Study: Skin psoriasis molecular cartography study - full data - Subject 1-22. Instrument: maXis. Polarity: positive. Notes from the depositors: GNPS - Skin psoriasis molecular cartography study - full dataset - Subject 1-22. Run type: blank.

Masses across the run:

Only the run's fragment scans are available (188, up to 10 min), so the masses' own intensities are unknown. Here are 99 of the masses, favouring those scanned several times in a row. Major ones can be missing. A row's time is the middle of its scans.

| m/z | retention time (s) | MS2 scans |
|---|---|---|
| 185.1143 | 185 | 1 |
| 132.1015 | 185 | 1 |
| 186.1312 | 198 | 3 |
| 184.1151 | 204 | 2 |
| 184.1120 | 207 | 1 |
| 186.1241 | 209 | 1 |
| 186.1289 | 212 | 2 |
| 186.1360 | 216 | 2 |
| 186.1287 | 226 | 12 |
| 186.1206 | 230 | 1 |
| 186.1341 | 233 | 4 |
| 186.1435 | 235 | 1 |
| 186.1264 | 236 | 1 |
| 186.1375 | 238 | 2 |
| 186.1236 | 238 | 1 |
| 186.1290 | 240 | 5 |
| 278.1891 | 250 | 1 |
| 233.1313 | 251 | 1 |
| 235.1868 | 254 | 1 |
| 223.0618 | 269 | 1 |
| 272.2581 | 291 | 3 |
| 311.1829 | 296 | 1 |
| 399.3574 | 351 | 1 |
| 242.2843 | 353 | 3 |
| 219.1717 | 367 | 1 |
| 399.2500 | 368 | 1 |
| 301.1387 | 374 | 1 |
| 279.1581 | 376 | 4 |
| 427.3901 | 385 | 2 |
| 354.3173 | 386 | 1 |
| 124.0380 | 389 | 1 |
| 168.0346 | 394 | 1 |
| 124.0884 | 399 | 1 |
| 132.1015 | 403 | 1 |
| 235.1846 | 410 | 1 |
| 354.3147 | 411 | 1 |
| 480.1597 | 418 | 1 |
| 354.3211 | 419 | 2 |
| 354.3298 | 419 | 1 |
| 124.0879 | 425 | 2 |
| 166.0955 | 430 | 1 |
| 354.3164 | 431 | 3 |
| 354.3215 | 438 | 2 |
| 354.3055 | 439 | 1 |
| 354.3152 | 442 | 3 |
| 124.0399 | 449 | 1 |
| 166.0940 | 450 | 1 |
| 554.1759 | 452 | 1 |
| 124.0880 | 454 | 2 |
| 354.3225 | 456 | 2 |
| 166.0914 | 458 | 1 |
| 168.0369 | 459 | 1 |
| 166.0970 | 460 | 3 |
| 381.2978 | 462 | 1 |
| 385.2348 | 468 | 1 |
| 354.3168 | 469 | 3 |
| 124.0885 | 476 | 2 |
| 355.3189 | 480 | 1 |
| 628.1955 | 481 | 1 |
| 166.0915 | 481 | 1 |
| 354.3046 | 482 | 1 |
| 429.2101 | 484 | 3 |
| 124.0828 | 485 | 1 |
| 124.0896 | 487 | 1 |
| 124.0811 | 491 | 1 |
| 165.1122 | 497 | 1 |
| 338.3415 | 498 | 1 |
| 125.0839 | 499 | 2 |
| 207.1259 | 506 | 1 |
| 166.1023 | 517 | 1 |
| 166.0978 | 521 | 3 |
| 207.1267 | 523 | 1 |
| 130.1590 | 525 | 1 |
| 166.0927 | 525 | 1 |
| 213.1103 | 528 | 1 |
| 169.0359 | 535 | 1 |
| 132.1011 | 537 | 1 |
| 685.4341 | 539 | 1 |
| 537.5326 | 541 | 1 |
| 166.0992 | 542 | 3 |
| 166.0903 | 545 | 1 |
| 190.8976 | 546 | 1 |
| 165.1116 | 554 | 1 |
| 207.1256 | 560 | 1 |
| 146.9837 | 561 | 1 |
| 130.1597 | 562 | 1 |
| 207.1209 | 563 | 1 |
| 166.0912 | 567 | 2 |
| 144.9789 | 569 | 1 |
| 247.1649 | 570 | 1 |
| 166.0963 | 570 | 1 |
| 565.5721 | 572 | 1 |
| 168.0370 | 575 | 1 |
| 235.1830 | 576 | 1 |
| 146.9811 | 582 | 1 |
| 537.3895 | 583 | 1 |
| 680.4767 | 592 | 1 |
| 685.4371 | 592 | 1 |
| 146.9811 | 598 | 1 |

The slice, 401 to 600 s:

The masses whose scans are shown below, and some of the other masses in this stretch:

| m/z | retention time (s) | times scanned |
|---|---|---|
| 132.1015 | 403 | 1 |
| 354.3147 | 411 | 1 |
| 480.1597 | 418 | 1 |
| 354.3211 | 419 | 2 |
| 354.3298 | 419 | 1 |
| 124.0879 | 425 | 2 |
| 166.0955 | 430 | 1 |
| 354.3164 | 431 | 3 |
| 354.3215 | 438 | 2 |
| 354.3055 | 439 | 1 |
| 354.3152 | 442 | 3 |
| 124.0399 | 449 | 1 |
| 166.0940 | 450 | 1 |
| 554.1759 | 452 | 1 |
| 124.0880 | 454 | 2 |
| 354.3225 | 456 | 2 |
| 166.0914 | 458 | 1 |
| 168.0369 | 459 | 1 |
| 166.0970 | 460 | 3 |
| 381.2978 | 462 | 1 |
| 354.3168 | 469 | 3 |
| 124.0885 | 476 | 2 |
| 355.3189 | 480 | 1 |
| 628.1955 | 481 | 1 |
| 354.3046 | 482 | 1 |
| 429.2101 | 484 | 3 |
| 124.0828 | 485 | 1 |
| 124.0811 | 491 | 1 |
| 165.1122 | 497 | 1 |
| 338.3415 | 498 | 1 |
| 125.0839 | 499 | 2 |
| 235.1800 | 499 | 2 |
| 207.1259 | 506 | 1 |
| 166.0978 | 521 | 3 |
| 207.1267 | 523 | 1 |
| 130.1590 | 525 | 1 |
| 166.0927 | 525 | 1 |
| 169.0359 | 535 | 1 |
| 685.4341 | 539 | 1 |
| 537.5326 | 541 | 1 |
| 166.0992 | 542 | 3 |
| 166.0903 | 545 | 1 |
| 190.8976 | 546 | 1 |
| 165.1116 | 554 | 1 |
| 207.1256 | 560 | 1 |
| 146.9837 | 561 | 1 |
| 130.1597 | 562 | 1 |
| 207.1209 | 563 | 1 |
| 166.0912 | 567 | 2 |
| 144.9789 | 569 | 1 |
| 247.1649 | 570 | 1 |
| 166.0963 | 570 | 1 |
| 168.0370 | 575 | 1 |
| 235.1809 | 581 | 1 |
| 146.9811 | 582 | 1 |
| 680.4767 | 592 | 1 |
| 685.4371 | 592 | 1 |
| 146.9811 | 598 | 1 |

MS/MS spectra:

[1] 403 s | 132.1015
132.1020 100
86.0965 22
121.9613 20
Ion C6H14NO2+, likely [M+H]+ of C6H13NO2; structure open. Estimated probability 0.78. Likely class: Carboxylic acids and derivatives. A better scan would help confirm this.
Fragment ions: 132.1020 = C6H14NO2+ precursor; 86.0965 = C5H12N+ (loss of CH2O2)
Possible structures for C6H13NO2 [M+H]+ (probability): Leucine, CC(C)CC(N)C(=O)O, p=0.47; Isoleucine, CCC(C)C(N)C(=O)O, p=0.05; none of these, p=0.48

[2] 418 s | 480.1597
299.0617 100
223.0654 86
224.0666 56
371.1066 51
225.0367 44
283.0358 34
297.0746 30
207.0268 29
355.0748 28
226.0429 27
No confident formula. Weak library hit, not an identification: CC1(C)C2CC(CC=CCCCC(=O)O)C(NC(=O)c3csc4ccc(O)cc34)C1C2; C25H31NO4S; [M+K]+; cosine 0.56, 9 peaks.

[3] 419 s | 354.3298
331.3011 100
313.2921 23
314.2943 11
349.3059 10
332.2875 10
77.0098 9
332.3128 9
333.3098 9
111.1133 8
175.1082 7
No confident formula. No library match.

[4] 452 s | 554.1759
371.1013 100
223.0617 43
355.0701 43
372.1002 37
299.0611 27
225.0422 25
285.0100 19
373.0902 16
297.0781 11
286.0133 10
Likely siloxane background ion. A better scan would help confirm this. Estimated probability 0.93.

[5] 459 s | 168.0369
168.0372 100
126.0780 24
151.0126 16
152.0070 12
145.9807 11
Tentative composition C4H7N3NaO3+. This ion alone may not settle the call.

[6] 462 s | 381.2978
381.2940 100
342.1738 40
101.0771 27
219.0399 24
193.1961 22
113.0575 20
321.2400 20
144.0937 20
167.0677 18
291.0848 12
Ion formula C21H42NaO4+; adduct and structure open. This ion alone may not settle the call.

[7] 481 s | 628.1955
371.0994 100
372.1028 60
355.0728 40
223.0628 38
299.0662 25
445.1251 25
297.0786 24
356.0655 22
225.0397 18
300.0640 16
Likely siloxane background ion. A better scan would help confirm this. Estimated probability 0.93.

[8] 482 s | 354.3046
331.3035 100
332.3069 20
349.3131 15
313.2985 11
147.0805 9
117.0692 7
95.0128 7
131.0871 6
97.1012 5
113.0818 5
By mass alone: 97.1012 C7H13+, 95.0128 C5H3O2+. No confident formula. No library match.

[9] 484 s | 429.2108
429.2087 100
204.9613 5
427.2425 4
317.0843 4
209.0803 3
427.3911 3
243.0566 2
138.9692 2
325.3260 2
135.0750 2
Tentative composition C20H38NaO4S2+. This ion alone may not settle the call.

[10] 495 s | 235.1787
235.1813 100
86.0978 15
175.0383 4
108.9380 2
Ion formula C14H23N2O+; adduct and structure open. A better scan would help confirm this.

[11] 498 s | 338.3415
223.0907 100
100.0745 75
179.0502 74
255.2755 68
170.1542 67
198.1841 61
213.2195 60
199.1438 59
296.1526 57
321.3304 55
No confident formula. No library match.

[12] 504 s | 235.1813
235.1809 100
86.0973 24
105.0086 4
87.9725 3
Tentative composition C14H23N2O+. Estimated probability 0.58.
Fragment ions: 235.1809 = C14H23N2O+ precursor; 86.0973 = C5H12N+

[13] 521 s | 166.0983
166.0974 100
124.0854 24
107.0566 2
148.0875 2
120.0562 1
Tentative composition C8H12N3O+.

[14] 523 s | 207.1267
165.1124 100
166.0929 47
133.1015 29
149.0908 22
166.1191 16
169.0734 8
By mass alone: 133.1015 C10H13+. No confident formula. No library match.

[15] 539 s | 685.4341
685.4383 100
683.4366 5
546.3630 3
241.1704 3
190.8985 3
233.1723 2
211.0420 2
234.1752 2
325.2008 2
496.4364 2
Tentative composition C42H63NaO4P+. This ion alone may not settle the call.

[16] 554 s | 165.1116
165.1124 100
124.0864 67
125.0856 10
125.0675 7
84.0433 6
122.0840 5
Tentative composition C8H13N4+. Estimated probability 0.90.
Fragment ions: 165.1124 = C8H13N4+ precursor; 124.0864 = C6H10N3+ (loss of C2H3N)

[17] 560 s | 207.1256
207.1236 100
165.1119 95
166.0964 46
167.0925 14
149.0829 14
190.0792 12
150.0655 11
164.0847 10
Tentative composition C10H15N4O+. A better scan would help confirm this.

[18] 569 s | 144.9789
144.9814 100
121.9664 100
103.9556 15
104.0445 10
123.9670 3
Likely inorganic or metal-containing ion. Estimated probability 0.80.

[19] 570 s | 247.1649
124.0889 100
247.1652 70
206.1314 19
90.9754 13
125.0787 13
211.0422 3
Tentative composition C12H19N6+. A better scan would help confirm this. Much of the strong signal is not assigned to this ion.

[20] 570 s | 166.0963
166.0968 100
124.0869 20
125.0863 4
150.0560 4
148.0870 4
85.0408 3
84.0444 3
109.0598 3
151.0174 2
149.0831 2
Ion C8H12N3O+, likely [M+H]+ of C8H11N3O; structure open. A better scan would help confirm this. Estimated probability 0.85.
Fragment ions: 166.0968 = C8H12N3O+ precursor; 148.0870 = C8H10N3+ (loss of H2O); 124.0869 = C6H10N3+ (loss of C2H2O); 85.0408 = C3H5N2O+ (loss of C5H7N); 84.0444 = C4H6NO+ (loss of C4H6N2)
Possible structures for C8H11N3O [M+H]+ (probability): N-(2,5-dimethylpyrimidin-4-yl)acetamide, CC(=O)Nc1nc(C)ncc1C (in silico), p=0.06; CC(=O)Nc1cnc(C)nc1C (in silico), p=0.05; 1-(4,6-dimethyl-1,3,5-triazin-2-yl)propan-2-one, CC(=O)Cc1nc(C)nc(C)n1, p=0.03; none of these, p=0.86

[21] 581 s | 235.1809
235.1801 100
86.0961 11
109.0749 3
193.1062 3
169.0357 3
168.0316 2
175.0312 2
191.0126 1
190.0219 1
Ion C14H23N2O+, likely [M+H]+ of C14H22N2O; structure open. Estimated probability 0.71. Likely class: Benzene and substituted derivatives.
Fragment ions: 235.1801 = C14H23N2O+ precursor; 109.0749 = C6H9N2+; 86.0961 = C5H12N+

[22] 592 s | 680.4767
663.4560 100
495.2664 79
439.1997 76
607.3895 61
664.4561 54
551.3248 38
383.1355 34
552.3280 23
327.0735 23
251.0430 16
Likely Tris(2,4-di-tert-butylphenyl)phosphate, CC(C)(C)c1ccc(OP(=O)(Oc2ccc(C(C)(C)C)cc2C(C)(C)C)Oc2ccc(C(C)(C)C)cc2C(C)(C)C)c(C(C)(C)C)c1 (C42H63O4P, [M+NH4]+). Estimated probability 0.82. Likely class: Organic phosphoric acids and derivatives.
Fragment ions: 664.4561 = C42H65O4P+•; 663.4560 = C42H64O4P+ (loss of NH3); 607.3895 = C38H56O4P+ (loss of C4H11N); 551.3248 = C34H48O4P+; 495.2664 = C30H40O4P+; 439.1997 = C26H32O4P+
Possible structures for C42H63O4P [M+NH4]+ (probability): Tris(2,4-di-tert-butylphenyl)phosphate, CC(C)(C)c1ccc(OP(=O)(Oc2ccc(C(C)(C)C)cc2C(C)(C)C)Oc2ccc(C(C)(C)C)cc2C(C)(C)C)c(C(C)(C)C)c1, p=0.82; none of these, p=0.18

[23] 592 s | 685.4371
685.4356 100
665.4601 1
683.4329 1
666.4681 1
Appears at about the same time as scan 22, and the two masses fit one molecule, C42H63O4P, as [M+NH4]+ there and [M+Na]+ here. That would make the ion C42H63NaO4P+.

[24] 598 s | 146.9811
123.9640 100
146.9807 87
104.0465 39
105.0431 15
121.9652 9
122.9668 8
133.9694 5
Likely inorganic or metal-containing ion. Estimated probability 0.80.

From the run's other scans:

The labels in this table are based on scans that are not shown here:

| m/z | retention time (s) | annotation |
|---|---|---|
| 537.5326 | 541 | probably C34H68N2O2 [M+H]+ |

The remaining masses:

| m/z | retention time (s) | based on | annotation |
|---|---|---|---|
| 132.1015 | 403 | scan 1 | probably C6H13NO2 [M+H]+ |
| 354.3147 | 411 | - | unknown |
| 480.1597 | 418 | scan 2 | unknown |
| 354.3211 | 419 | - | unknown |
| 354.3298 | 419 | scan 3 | unknown |
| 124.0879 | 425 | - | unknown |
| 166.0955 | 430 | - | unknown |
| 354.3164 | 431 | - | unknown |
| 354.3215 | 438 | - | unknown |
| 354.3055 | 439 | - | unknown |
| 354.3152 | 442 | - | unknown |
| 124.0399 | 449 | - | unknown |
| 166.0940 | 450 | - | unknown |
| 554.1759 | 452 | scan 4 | probably a siloxane background ion |
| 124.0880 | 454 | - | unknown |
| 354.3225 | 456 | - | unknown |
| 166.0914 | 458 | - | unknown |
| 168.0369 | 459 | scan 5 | tentatively C4H7N3NaO3+ |
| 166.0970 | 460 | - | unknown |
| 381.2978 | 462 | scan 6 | probably C21H42NaO4+ |
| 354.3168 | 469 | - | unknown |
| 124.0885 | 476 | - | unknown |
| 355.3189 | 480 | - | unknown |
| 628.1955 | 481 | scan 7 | probably a siloxane background ion |
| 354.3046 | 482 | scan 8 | unknown |
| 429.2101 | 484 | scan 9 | tentatively C20H38NaO4S2+ |
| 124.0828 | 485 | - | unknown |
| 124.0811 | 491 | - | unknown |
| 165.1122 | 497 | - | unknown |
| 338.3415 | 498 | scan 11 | unknown |
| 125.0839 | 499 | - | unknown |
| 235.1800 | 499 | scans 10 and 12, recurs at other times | probably C14H23N2O+ (perhaps background, or a peak's tail) |
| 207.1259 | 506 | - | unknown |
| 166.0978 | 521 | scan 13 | tentatively C8H12N3O+ |
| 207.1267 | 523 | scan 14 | unknown |
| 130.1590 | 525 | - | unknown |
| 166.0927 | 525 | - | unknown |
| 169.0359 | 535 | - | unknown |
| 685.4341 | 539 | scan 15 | tentatively C42H63NaO4P+ |
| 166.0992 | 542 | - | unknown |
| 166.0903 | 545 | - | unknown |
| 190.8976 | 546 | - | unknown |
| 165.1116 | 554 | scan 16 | tentatively C8H13N4+ |
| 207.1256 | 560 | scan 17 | tentatively C10H15N4O+ |
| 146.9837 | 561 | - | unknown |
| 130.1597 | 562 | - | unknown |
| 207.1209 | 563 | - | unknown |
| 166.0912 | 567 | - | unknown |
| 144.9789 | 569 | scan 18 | probably an inorganic or metal-containing ion |
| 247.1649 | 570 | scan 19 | tentatively C12H19N6+ (the spectrum may be mixed) |
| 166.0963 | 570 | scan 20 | probably C8H11N3O [M+H]+ |
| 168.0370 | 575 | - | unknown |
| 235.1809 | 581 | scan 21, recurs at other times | probably C14H22N2O [M+H]+ (perhaps background, or a peak's tail) |
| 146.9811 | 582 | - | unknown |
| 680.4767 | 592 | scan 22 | likely Tris(2,4-di-tert-butylphenyl)phosphate, C42H63O4P [M+NH4]+, usually a lab contaminant |
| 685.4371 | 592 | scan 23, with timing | probably [M+Na]+ of the molecule that gives 680.4767 (likely Tris(2,4-di-tert-butylphenyl)phosphate), usually a lab contaminant |
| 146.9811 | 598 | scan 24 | probably an inorganic or metal-containing ion |

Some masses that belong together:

- At 592 s, 2 masses probably come from one molecule, likely Tris(2,4-di-tert-butylphenyl)phosphate (C42H63O4P), usually a lab contaminant: 680.4767 [M+NH4]+ and 685.4371 [M+Na]+.